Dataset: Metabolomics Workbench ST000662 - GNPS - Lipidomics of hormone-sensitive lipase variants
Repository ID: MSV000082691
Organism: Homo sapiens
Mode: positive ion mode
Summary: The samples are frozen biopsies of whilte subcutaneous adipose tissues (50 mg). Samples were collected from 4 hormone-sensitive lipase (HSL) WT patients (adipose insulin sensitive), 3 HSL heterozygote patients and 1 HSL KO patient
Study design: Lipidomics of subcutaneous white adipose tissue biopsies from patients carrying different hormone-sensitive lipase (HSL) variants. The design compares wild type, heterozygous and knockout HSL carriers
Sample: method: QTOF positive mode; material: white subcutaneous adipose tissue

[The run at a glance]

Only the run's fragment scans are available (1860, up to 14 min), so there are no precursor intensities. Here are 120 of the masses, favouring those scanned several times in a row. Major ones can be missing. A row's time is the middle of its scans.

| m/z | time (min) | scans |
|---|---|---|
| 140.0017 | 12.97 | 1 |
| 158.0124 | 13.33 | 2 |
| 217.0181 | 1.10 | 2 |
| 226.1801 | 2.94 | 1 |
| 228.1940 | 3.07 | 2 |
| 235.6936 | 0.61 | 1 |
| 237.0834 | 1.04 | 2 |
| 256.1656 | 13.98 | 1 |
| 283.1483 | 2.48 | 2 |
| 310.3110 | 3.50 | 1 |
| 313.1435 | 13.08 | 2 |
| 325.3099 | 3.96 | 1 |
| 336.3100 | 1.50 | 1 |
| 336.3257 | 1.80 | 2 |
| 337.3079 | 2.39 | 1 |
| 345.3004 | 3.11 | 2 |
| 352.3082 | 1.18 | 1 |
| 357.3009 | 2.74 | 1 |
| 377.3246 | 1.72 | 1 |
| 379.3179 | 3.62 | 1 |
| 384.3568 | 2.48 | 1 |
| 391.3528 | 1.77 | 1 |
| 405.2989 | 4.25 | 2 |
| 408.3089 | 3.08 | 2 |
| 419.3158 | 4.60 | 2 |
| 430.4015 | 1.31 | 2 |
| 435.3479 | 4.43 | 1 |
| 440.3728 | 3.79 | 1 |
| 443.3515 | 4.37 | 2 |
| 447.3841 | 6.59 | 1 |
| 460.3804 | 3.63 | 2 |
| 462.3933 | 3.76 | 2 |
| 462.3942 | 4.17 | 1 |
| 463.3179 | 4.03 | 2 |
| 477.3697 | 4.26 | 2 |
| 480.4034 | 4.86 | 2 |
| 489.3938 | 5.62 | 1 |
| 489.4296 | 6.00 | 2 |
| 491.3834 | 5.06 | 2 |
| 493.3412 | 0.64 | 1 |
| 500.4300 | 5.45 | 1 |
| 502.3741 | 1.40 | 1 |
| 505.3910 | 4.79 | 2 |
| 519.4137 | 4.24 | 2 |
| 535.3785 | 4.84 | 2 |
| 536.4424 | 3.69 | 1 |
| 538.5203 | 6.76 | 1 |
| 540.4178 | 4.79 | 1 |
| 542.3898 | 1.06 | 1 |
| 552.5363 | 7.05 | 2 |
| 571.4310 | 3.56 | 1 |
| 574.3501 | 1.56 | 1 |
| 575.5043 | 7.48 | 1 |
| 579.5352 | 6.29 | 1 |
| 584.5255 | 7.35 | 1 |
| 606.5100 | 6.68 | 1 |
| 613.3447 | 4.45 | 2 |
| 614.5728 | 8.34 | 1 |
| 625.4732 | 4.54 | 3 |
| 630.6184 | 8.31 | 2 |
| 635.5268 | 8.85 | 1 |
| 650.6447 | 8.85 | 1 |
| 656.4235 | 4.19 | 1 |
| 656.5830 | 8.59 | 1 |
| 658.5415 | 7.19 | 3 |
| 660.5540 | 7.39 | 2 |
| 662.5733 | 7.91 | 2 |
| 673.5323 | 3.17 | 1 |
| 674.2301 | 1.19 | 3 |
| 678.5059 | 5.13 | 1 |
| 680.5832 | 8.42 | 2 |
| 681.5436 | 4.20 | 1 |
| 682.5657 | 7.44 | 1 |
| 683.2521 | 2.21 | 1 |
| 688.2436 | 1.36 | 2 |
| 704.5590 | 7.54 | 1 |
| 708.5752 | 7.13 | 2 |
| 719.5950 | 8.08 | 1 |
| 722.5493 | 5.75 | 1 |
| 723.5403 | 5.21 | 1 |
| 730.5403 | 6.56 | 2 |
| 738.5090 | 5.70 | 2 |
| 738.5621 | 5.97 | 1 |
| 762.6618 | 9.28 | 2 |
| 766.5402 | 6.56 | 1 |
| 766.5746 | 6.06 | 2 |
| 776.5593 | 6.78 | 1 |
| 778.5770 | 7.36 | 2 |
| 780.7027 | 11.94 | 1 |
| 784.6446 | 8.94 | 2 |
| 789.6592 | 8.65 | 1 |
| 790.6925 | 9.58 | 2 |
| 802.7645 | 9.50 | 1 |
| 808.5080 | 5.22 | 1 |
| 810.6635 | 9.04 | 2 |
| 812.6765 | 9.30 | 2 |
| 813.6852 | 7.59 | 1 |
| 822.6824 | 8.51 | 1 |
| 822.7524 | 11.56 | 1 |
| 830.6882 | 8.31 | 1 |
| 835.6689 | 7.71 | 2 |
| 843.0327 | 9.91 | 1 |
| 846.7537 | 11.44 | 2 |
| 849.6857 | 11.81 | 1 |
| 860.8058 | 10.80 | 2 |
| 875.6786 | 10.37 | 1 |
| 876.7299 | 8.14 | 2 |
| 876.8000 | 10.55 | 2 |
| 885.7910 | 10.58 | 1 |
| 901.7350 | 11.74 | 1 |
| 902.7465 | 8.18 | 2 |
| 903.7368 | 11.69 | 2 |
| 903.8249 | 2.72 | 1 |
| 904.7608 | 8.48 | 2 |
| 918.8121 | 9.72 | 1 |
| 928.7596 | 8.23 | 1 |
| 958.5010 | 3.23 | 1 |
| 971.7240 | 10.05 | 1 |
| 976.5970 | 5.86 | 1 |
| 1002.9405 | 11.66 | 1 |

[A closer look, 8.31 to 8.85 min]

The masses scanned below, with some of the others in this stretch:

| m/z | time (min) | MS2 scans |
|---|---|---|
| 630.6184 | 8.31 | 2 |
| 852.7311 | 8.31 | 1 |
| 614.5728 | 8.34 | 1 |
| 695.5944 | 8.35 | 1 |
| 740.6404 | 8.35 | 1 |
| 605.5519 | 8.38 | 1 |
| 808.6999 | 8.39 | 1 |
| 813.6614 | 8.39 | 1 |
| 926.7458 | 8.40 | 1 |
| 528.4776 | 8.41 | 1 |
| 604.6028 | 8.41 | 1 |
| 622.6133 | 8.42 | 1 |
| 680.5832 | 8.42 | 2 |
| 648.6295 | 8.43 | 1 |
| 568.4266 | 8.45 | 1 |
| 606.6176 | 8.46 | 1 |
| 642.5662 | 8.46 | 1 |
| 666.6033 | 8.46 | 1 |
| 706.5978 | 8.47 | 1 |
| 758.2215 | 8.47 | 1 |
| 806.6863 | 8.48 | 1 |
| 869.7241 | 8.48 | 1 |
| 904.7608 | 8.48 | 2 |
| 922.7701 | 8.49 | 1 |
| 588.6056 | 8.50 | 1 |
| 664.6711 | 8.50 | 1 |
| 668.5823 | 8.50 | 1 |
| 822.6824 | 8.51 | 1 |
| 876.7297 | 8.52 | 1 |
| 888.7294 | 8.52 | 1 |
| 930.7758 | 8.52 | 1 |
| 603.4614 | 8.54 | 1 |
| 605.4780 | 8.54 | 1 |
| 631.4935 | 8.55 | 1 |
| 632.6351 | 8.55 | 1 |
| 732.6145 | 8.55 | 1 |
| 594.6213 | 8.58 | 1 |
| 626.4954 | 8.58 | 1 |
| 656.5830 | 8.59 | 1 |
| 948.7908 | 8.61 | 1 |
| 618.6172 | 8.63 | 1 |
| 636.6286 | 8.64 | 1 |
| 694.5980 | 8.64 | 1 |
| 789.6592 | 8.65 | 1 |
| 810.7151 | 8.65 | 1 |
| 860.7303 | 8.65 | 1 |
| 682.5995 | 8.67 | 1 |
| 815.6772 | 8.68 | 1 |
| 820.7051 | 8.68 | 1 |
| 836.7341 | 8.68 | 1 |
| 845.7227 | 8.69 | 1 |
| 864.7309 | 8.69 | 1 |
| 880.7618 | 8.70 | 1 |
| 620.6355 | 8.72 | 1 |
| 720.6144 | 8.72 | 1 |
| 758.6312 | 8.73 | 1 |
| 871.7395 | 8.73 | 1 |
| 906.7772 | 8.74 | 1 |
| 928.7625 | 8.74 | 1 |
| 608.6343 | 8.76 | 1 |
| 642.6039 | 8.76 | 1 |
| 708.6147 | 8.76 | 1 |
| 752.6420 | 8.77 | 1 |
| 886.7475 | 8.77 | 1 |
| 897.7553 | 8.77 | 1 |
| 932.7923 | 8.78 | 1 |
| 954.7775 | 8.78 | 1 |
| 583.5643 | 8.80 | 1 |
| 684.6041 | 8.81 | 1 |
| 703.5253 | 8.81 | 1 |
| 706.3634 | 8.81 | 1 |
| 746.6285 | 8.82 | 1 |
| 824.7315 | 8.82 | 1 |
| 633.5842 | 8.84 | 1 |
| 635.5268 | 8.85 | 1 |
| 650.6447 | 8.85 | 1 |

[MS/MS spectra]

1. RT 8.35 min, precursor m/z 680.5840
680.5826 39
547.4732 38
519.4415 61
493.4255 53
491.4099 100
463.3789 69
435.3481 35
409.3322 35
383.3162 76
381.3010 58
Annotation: [M+NH4]+ of TG 38:2, C41H74O6 (rule-based lipid annotation).
Peaks: 381.3010: C23H41O4+ | 383.3162: C23H43O4+ | 409.3322: C25H45O4+ | 435.3481: C27H47O4+ | 463.3789: C29H51O4+ | 491.4099: C31H55O4+ | 493.4255: C31H57O4+ | 519.4415: C33H59O4+ | 547.4732: C35H63O4+ | 680.5826: C41H78NO6+ (precursor)

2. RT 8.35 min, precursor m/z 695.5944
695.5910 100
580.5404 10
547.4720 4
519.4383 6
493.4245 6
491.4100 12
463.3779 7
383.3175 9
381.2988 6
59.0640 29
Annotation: Best ion formula, uncertain: C41H79N2O6+. Another ion of the same compound would help confirm this. Estimated probability 0.67.
Peaks: 383.3175: C23H43O4+ | 491.4100: C31H55O4+ | 519.4383: C28H59N2O6+ | 695.5910: C41H79N2O6+ (precursor)

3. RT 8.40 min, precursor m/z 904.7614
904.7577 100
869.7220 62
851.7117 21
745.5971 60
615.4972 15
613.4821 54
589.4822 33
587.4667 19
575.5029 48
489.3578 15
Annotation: C55H102NO8+; most likely C55H98O8 as [M+NH4]+. No structure assigned. Estimated probability 0.97. Class: Glycerolipids.
Peaks: 489.3578: C30H49O5+ | 575.5029: C37H67O4+ | 587.4667: C37H63O5+ | 589.4822: C37H65O5+ | 615.4972: C39H67O5+ | 745.5971: C46H81O7+ | 851.7117: C55H95O6+ loss of 2 H2O + NH3 | 869.7220: C55H97O7+ loss of H2O + NH3 | 904.7577: C55H102NO8+ (precursor)

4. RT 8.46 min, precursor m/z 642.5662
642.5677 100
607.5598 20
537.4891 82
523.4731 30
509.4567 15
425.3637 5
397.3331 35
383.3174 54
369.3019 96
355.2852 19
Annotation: Lipid: TG 35:0 (C38H72O6, [M+NH4]+).
Peaks: 355.2852: C21H39O4+ | 369.3019: C22H41O4+ | 383.3174: C23H43O4+ | 397.3331: C24H45O4+ | 425.3637: C26H49O4+ | 509.4567: C32H61O4+ | 523.4731: C33H63O4+ | 537.4891: C34H65O4+ | 642.5677: C38H76NO6+ (precursor)

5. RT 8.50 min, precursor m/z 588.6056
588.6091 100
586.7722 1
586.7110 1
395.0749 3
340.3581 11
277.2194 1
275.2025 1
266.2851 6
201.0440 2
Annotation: C40H78NO+; most likely C40H77NO as [M+H]+. No structure assigned. Estimated probability 0.72.
Structure candidates for C40H77NO [M+H]+, most likely first: N-[(9Z,12Z)-octadeca-9,12-dienyl]docosanamide, CCCCCC=CCC=CCCCCCCCCNC(=O)CCCCCCCCCCCCCCCCCCCCC, p=0.42 | not listed, p=0.58
Peaks: 266.2851: C18H36N+ | 340.3581: C22H46NO+ | 588.6091: C40H78NO+ (precursor)

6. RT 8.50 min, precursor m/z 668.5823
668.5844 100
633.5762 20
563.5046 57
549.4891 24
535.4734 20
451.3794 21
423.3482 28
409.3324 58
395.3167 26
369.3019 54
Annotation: [M+NH4]+ of TG 37:1, C40H74O6 (rule-based lipid annotation).
Peaks: 369.3019: C22H41O4+ | 395.3167: C24H43O4+ | 409.3324: C25H45O4+ | 423.3482: C26H47O4+ | 451.3794: C28H51O4+ | 535.4734: C34H63O4+ | 549.4891: C35H65O4+ | 563.5046: C36H67O4+ | 668.5844: C40H78NO6+ (precursor)

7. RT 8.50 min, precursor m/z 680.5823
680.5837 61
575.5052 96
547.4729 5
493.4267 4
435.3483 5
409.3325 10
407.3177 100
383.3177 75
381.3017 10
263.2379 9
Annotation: C41H78NO6+; most likely C41H74O6 as [M+NH4]+. No structure assigned. Estimated probability 0.99. Class: Glycerolipids.
Peaks: 263.2379: C18H31O+ | 381.3017: C23H41O4+ | 383.3177: C23H43O4+ | 407.3177: C25H43O4+ | 409.3325: C25H45O4+ | 435.3483: C27H47O4+ | 493.4267: C31H57O4+ | 547.4729: C35H63O4+ | 575.5052: C37H67O4+ | 680.5837: C41H78NO6+ (precursor)

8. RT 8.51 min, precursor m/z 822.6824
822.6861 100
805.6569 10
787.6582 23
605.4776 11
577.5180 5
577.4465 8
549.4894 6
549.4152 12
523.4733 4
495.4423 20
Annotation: The ion is C49H92NO8+. Estimated probability 0.98. Class: Glycerolipids.
Peaks: 495.4423: C31H59O4+ | 523.4733: C33H63O4+ | 549.4152: C33H57O6+ | 549.4894: C35H65O4+ | 577.4465: C35H61O6+ | 577.5180: C37H69O4+ | 605.4776: C37H65O6+ | 805.6569: C49H89O8+ loss of NH3 | 822.6861: C49H92NO8+ (precursor)

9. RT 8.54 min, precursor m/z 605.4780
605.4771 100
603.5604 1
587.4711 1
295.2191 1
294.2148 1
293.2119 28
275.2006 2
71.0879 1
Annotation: Best ion formula, uncertain: C37H65O6+. Estimated probability 0.75.
Peaks: 275.2006: C18H27O2+ | 293.2119: C18H29O3+ | 605.4771: C37H65O6+ (precursor)

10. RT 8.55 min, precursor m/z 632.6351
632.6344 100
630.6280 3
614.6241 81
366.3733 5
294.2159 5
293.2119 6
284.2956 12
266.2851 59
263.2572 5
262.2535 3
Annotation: The ion is C42H82NO2+. Estimated probability 1.00.
Peaks: 262.2535: C18H32N+ | 266.2851: C18H36N+ | 284.2956: C18H38NO+ | 366.3733: C24H48NO+ | 614.6241: C42H80NO+ loss of H2O | 632.6344: C42H82NO2+ (precursor)

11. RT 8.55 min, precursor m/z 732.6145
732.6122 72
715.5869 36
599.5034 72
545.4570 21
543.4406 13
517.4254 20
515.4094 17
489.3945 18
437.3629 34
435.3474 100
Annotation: triacylglycerol; TG 42:4; C45H78O6; [M+NH4]+.
Peaks: 435.3474: C27H47O4+ | 437.3629: C27H49O4+ | 489.3945: C31H53O4+ | 515.4094: C33H55O4+ | 517.4254: C33H57O4+ | 543.4406: C35H59O4+ | 545.4570: C35H61O4+ | 599.5034: C39H67O4+ | 715.5869: C45H79O6+ loss of NH3 | 732.6122: C45H82NO6+ (precursor)

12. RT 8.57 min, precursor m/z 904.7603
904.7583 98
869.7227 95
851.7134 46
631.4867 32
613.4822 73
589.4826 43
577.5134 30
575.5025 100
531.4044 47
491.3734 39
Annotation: Best ion formula, uncertain: C55H102NO8+.
Peaks: 491.3734: C30H51O5+ | 531.4044: C33H55O5+ | 575.5025: C37H67O4+ | 589.4826: C37H65O5+ | 851.7134: C55H95O6+ loss of 2 H2O + NH3 | 869.7227: C55H97O7+ loss of H2O + NH3 | 904.7583: C55H102NO8+ (precursor)

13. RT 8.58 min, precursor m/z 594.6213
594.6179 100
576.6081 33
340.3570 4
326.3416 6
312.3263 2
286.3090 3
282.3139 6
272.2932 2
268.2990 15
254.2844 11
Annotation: Best ion formula, uncertain: C39H80NO2+. Estimated probability 0.75.
Structure candidates for C39H79NO2 [M+H]+, most likely first: CCCCCCCCCCCCCCCCCCCCCC(=O)NC(C)C(O)CCCCCCCCCCCCCC (in silico), p=0.07 | CCCCCCCCCCCCCCCCCCCCCC(=O)NCC(O)CCCCCCCCCCCCCCC (in silico), p=0.06 | CCCCCCCCCCCCCCCCCCCC(=O)NC(CC)C(O)CCCCCCCCCCCCCCC (in silico), p=0.03 | not listed, p=0.84
Peaks: 254.2844: C17H36N+ | 268.2990: C18H38N+ | 312.3263: C20H42NO+ | 326.3416: C21H44NO+ | 340.3570: C22H46NO+ | 576.6081: C39H78NO+ loss of H2O | 594.6179: C39H80NO2+ (precursor)

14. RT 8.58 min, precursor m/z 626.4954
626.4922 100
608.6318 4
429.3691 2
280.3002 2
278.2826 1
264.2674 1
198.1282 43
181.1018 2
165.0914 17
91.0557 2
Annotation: Best ion formula, uncertain: C43H64NO2+. Estimated probability 0.63.
Structure candidates for C43H63NO2 [M+H]+, most likely first: Cc1c(C)c2c(c(CN(Cc3ccccc3)Cc3ccccc3)c1O)CCC(C)(CCCC(C)CCCC(C)CCCC(C)C)O2 (in silico), p=0.20 | not listed, p=0.80
Peaks: 165.0914: C10H13O2+ | 198.1282: C14H16N+ | 626.4922: C43H64NO2+ (precursor)

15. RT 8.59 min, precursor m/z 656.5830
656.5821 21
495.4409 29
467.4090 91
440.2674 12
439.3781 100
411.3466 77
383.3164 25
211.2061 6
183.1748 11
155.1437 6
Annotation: [M+NH4]+ of TG 36:0, C39H74O6 (rule-based lipid annotation).
Peaks: 155.1437: C10H19O+ | 183.1748: C12H23O+ | 211.2061: C14H27O+ | 383.3164: C23H43O4+ | 411.3466: C25H47O4+ | 439.3781: C27H51O4+ | 467.4090: C29H55O4+ | 495.4409: C31H59O4+ | 656.5821: C39H78NO6+ (precursor)

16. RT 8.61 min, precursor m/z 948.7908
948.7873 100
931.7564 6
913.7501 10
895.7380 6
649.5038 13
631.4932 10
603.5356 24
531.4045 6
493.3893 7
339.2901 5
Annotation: No confident formula. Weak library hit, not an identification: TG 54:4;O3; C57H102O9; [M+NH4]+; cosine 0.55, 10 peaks.

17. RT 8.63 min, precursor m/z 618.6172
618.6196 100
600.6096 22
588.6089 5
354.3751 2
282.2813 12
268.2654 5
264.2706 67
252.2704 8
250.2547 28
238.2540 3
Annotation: The ion is C41H80NO2+. Estimated probability 1.00. Class: Sphingolipids.
Peaks: 250.2547: C17H32N+ | 252.2704: C17H34N+ | 264.2706: C18H34N+ | 268.2654: C17H34NO+ | 282.2813: C18H36NO+ | 588.6089: C40H78NO+ loss of CH2O | 600.6096: C41H78NO+ loss of H2O | 618.6196: C41H80NO2+ (precursor)

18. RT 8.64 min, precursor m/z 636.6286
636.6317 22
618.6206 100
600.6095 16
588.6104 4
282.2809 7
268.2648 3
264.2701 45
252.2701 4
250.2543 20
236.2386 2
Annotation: [M+H]+ of Cer 41:1;O2, C41H81NO3 (rule-based lipid annotation).
Peaks: 250.2543: C17H32N+ | 252.2701: C17H34N+ | 264.2701: C18H34N+ | 282.2809: C18H36NO+ | 600.6095: C41H78NO+ loss of 2 H2O | 618.6206: C41H80NO2+ loss of H2O | 636.6317: C41H82NO3+ (precursor)

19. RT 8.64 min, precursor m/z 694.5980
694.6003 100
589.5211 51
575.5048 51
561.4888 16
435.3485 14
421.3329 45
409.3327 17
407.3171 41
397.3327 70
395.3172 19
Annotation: triacylglycerol; TG 39:2; C42H76O6; [M+NH4]+.
Peaks: 395.3172: C24H43O4+ | 397.3327: C24H45O4+ | 407.3171: C25H43O4+ | 409.3327: C25H45O4+ | 421.3329: C26H45O4+ | 435.3485: C27H47O4+ | 561.4888: C36H65O4+ | 575.5048: C37H67O4+ | 589.5211: C38H69O4+ | 694.6003: C42H80NO6+ (precursor)

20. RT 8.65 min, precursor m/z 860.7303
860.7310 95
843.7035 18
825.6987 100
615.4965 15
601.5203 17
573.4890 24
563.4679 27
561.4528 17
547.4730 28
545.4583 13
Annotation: Best ion formula, uncertain: C53H98NO7+.
Peaks: 545.4583: C35H61O4+ | 547.4730: C35H63O4+ | 561.4528: C35H61O5+ | 563.4679: C35H63O5+ | 573.4890: C37H65O4+ | 601.5203: C39H69O4+ | 615.4965: C39H67O5+ | 825.6987: C53H93O6+ loss of H2O + NH3 | 860.7310: C53H98NO7+ (precursor)

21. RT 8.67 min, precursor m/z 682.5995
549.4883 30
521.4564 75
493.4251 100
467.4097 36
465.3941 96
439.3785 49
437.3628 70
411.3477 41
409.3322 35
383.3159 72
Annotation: Level 3: TG 38:1 | C41H76O6 | [M+NH4]+.
Peaks: 383.3159: C23H43O4+ | 409.3322: C25H45O4+ | 411.3477: C25H47O4+ | 437.3628: C27H49O4+ | 439.3785: C27H51O4+ | 465.3941: C29H53O4+ | 467.4097: C29H55O4+ | 493.4251: C31H57O4+ | 521.4564: C33H61O4+ | 549.4883: C35H65O4+

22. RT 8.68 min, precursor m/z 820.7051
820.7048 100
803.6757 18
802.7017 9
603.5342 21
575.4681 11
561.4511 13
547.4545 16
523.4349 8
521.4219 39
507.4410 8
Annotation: Best ion formula, uncertain: C50H94NO7+.
Peaks: 507.4410: C32H59O4+ | 521.4219: C32H57O5+ | 523.4349: C32H59O5+ | 561.4511: C35H61O5+ | 575.4681: C36H63O5+ | 603.5342: C39H71O4+ | 803.6757: C50H91O7+ loss of NH3 | 820.7048: C50H94NO7+ (precursor)

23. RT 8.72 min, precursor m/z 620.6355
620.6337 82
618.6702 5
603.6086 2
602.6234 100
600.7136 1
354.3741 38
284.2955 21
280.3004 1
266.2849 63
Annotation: The ion is C41H82NO2+. Estimated probability 1.00. Class: Sphingolipids.
Peaks: 266.2849: C18H36N+ | 284.2955: C18H38NO+ | 354.3741: C23H48NO+ | 602.6234: C41H80NO+ loss of H2O | 620.6337: C41H82NO2+ (precursor)

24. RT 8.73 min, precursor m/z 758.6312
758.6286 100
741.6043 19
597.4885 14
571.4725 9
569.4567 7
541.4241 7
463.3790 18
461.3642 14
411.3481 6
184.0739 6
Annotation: Level 3: TG 44:5 | C47H80O6 | [M+NH4]+. Sum composition; the individual chains are not resolved.
Peaks: 411.3481: C25H47O4+ | 461.3642: C29H49O4+ | 463.3790: C29H51O4+ | 541.4241: C35H57O4+ | 569.4567: C37H61O4+ | 571.4725: C37H63O4+ | 597.4885: C39H65O4+ | 741.6043: C47H81O6+ loss of NH3 | 758.6286: C47H84NO6+ (precursor)

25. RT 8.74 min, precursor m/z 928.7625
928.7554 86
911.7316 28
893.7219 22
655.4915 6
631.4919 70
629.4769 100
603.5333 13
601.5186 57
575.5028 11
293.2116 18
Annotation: C57H102NO8+ fits the precursor's mass; [M+NH4]+ of C57H98O8. Structure not assigned.
Peaks: 293.2116: C18H29O3+ | 575.5028: C37H67O4+ | 601.5186: C39H69O4+ | 603.5333: C39H71O4+ | 629.4769: C39H65O6+ | 631.4919: C39H67O6+ | 655.4915: C41H67O6+ | 893.7219: C57H97O7+ loss of H2O + NH3 | 911.7316: C57H99O8+ loss of NH3 | 928.7554: C57H102NO8+ (precursor)

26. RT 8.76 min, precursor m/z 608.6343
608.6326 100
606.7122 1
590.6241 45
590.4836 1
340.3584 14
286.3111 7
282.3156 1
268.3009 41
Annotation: C40H82NO2+; most likely C40H81NO2 as [M+H]+. No structure assigned. Estimated probability 1.00. Class: Fatty Acyls.
Peaks: 268.3009: C18H38N+ | 286.3111: C18H40NO+ | 340.3584: C22H46NO+ | 590.6241: C40H80NO+ loss of H2O | 608.6326: C40H82NO2+ (precursor)

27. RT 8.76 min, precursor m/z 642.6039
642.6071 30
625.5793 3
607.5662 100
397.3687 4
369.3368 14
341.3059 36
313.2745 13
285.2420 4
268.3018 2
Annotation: DG 36:0, C39H76O5, [M+NH4]+; diacylglycerol by its class-specific fragments.
Peaks: 285.2420: C17H33O3+ | 313.2745: C19H37O3+ | 341.3059: C21H41O3+ | 369.3368: C23H45O3+ | 397.3687: C25H49O3+ | 607.5662: C39H75O4+ loss of H2O + NH3 | 642.6071: C39H80NO5+ (precursor)

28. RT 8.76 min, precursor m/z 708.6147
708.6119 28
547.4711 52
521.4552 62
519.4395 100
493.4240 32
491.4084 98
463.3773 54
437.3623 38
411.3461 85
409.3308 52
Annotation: Lipid: TG 40:2 (C43H78O6, [M+NH4]+).
Peaks: 409.3308: C25H45O4+ | 411.3461: C25H47O4+ | 437.3623: C27H49O4+ | 463.3773: C29H51O4+ | 491.4084: C31H55O4+ | 493.4240: C31H57O4+ | 519.4395: C33H59O4+ | 521.4552: C33H61O4+ | 547.4711: C35H63O4+ | 708.6119: C43H82NO6+ (precursor)

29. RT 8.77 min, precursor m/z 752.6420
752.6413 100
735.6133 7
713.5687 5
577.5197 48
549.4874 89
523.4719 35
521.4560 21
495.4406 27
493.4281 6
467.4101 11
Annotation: Ranked ion formulas (unconfirmed): C45H86NO7+ 0.70. Under C45H86NO7+: fragment formulas: 735.6133 C45H83O7+, 577.5197 C37H69O4+, 549.4874 C35H65O4+, 523.4719 C33H63O4+, 521.4560 C33H61O4+, 495.4406 C31H59O4+, 493.4281 C31H57O4+, 467.4101 C29H55O4+. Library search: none.

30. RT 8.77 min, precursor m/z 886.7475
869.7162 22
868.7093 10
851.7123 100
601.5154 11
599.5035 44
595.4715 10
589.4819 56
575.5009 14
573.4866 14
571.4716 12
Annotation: Best ion formula, uncertain: C55H100NO7+.
Peaks: 571.4716: C37H63O4+ | 573.4866: C37H65O4+ | 589.4819: C37H65O5+ | 599.5035: C39H67O4+ | 851.7123: C55H95O6+ loss of H2O + NH3

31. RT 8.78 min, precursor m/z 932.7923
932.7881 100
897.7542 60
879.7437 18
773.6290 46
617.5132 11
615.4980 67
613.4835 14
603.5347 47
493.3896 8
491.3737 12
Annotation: Best ion formula, uncertain: C57H106NO8+.
Peaks: 491.3737: C30H51O5+ | 493.3896: C30H53O5+ | 603.5347: C39H71O4+ | 615.4980: C39H67O5+ | 617.5132: C39H69O5+ | 773.6290: C48H85O7+ | 879.7437: C57H99O6+ loss of 2 H2O + NH3 | 897.7542: C57H101O7+ loss of H2O + NH3 | 932.7881: C57H106NO8+ (precursor)

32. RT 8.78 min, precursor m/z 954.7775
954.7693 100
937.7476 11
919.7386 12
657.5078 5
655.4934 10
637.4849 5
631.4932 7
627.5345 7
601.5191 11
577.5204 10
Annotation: The ion is C57H105NNaO8+. Another ion of the same compound would help confirm this. Estimated probability 0.94.
Peaks: 637.4849: C39H66NaO5+ | 655.4934: C39H68NaO6+ | 937.7476: C57H102NaO8+ loss of NH3 | 954.7693: C57H105NNaO8+ (precursor)

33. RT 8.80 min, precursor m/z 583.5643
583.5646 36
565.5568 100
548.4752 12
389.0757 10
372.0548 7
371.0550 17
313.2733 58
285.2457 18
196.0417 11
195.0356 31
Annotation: Best ion formula, uncertain: C37H75O4+. Estimated probability 0.80. Class: Glycerolipids.
Peaks: 313.2733: C19H37O3+ | 565.5568: C37H73O3+ loss of H2O | 583.5646: C37H75O4+ (precursor)

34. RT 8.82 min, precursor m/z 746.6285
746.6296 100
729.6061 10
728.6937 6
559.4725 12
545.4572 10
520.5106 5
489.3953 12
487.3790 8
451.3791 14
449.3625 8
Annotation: Best ion formula, uncertain: C46H84NO6+. Estimated probability 0.86.
Peaks: 449.3625: C28H49O4+ | 451.3791: C28H51O4+ | 487.3790: C31H51O4+ | 489.3953: C31H53O4+ | 520.5106: C34H66NO2+ | 545.4572: C35H61O4+ | 559.4725: C36H63O4+ | 729.6061: C46H81O6+ loss of NH3 | 746.6296: C46H84NO6+ (precursor)

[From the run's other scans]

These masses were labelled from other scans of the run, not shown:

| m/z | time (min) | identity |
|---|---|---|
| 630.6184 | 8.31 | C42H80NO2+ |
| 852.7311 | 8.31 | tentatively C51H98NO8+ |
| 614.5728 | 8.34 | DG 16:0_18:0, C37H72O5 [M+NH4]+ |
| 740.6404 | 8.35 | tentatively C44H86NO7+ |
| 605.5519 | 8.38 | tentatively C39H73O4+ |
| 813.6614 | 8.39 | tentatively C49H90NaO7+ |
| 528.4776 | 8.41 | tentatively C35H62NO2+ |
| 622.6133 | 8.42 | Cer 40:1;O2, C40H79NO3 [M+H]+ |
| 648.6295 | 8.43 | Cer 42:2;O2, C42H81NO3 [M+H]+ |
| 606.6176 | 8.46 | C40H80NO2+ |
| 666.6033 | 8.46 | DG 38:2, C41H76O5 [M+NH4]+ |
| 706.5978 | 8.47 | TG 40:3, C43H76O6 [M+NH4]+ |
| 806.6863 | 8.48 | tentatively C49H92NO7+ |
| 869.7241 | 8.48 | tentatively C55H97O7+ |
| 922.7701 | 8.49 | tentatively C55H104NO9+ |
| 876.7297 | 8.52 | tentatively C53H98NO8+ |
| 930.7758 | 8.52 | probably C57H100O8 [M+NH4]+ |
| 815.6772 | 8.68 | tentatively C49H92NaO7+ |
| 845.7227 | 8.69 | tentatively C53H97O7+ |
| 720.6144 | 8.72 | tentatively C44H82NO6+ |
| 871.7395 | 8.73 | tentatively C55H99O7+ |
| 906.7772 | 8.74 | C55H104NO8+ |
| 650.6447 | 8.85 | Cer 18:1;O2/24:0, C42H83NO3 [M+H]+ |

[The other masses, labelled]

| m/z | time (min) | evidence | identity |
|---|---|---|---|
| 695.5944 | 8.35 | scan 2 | tentatively C41H79N2O6+ |
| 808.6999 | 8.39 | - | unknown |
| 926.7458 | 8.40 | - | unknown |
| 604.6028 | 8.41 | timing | probably [M+H-H2O]+ of the molecule that gives 622.6133 (Cer 40:1;O2) |
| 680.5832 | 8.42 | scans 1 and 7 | TG 38:2, C41H74O6 [M+NH4]+ |
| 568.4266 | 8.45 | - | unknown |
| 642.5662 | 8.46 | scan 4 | TG 35:0, C38H72O6 [M+NH4]+ |
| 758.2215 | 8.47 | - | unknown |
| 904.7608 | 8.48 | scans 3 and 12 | probably C55H98O8 [M+NH4]+ |
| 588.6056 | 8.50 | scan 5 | probably C40H77NO [M+H]+ |
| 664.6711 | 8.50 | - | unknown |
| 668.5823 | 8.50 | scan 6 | TG 37:1, C40H74O6 [M+NH4]+ |
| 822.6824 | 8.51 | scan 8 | C49H92NO8+ |
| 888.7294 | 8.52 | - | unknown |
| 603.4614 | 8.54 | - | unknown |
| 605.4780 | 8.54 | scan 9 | tentatively C37H65O6+ |
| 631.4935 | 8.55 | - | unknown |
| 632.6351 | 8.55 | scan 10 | C42H82NO2+ |
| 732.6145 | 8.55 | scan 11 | TG 42:4, C45H78O6 [M+NH4]+ |
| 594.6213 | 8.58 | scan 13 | tentatively C39H80NO2+ |
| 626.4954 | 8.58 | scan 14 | tentatively C43H64NO2+ |
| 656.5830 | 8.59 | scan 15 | TG 36:0, C39H74O6 [M+NH4]+ |
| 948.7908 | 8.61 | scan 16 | unknown |
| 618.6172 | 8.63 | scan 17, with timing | probably [M+H-H2O]+ of the molecule that gives 636.6286 (Cer 41:1;O2) |
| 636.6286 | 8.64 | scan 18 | Cer 41:1;O2, C41H81NO3 [M+H]+ |
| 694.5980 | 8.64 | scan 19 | TG 39:2, C42H76O6 [M+NH4]+ |
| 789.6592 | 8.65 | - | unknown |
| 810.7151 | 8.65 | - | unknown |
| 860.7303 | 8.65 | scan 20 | tentatively C53H98NO7+ |
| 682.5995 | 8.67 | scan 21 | TG 38:1, C41H76O6 [M+NH4]+ |
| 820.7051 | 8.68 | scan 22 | tentatively C50H94NO7+ |
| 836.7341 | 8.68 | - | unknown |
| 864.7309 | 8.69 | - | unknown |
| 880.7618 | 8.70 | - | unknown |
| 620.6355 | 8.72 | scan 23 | C41H82NO2+ |
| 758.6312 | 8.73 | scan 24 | TG 44:5, C47H80O6 [M+NH4]+ |
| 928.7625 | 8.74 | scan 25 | probably C57H98O8 [M+NH4]+ |
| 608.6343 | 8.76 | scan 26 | probably C40H81NO2 [M+H]+ |
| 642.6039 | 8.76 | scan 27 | DG 36:0, C39H76O5 [M+NH4]+ |
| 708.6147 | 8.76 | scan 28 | TG 40:2, C43H78O6 [M+NH4]+ |
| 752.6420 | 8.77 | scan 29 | unknown |
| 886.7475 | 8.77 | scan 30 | tentatively C55H100NO7+ |
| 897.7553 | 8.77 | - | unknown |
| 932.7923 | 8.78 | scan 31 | tentatively C57H106NO8+ |
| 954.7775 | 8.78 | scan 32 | probably C57H105NNaO8+ |
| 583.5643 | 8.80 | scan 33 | tentatively C37H75O4+ |
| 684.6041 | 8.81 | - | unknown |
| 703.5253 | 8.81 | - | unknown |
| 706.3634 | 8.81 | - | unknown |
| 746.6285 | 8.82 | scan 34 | tentatively C46H84NO6+ |
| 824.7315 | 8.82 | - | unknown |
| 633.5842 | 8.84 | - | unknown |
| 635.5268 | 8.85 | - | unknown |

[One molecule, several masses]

- At 8.42 min, 2 masses probably come from one molecule, Cer 40:1;O2 (C40H79NO3): 622.6133 [M+H]+ and 604.6028 [M+H-H2O]+.
- At 8.64 min, 2 masses probably come from one molecule, Cer 41:1;O2 (C41H81NO3): 636.6286 [M+H]+ and 618.6172 [M+H-H2O]+.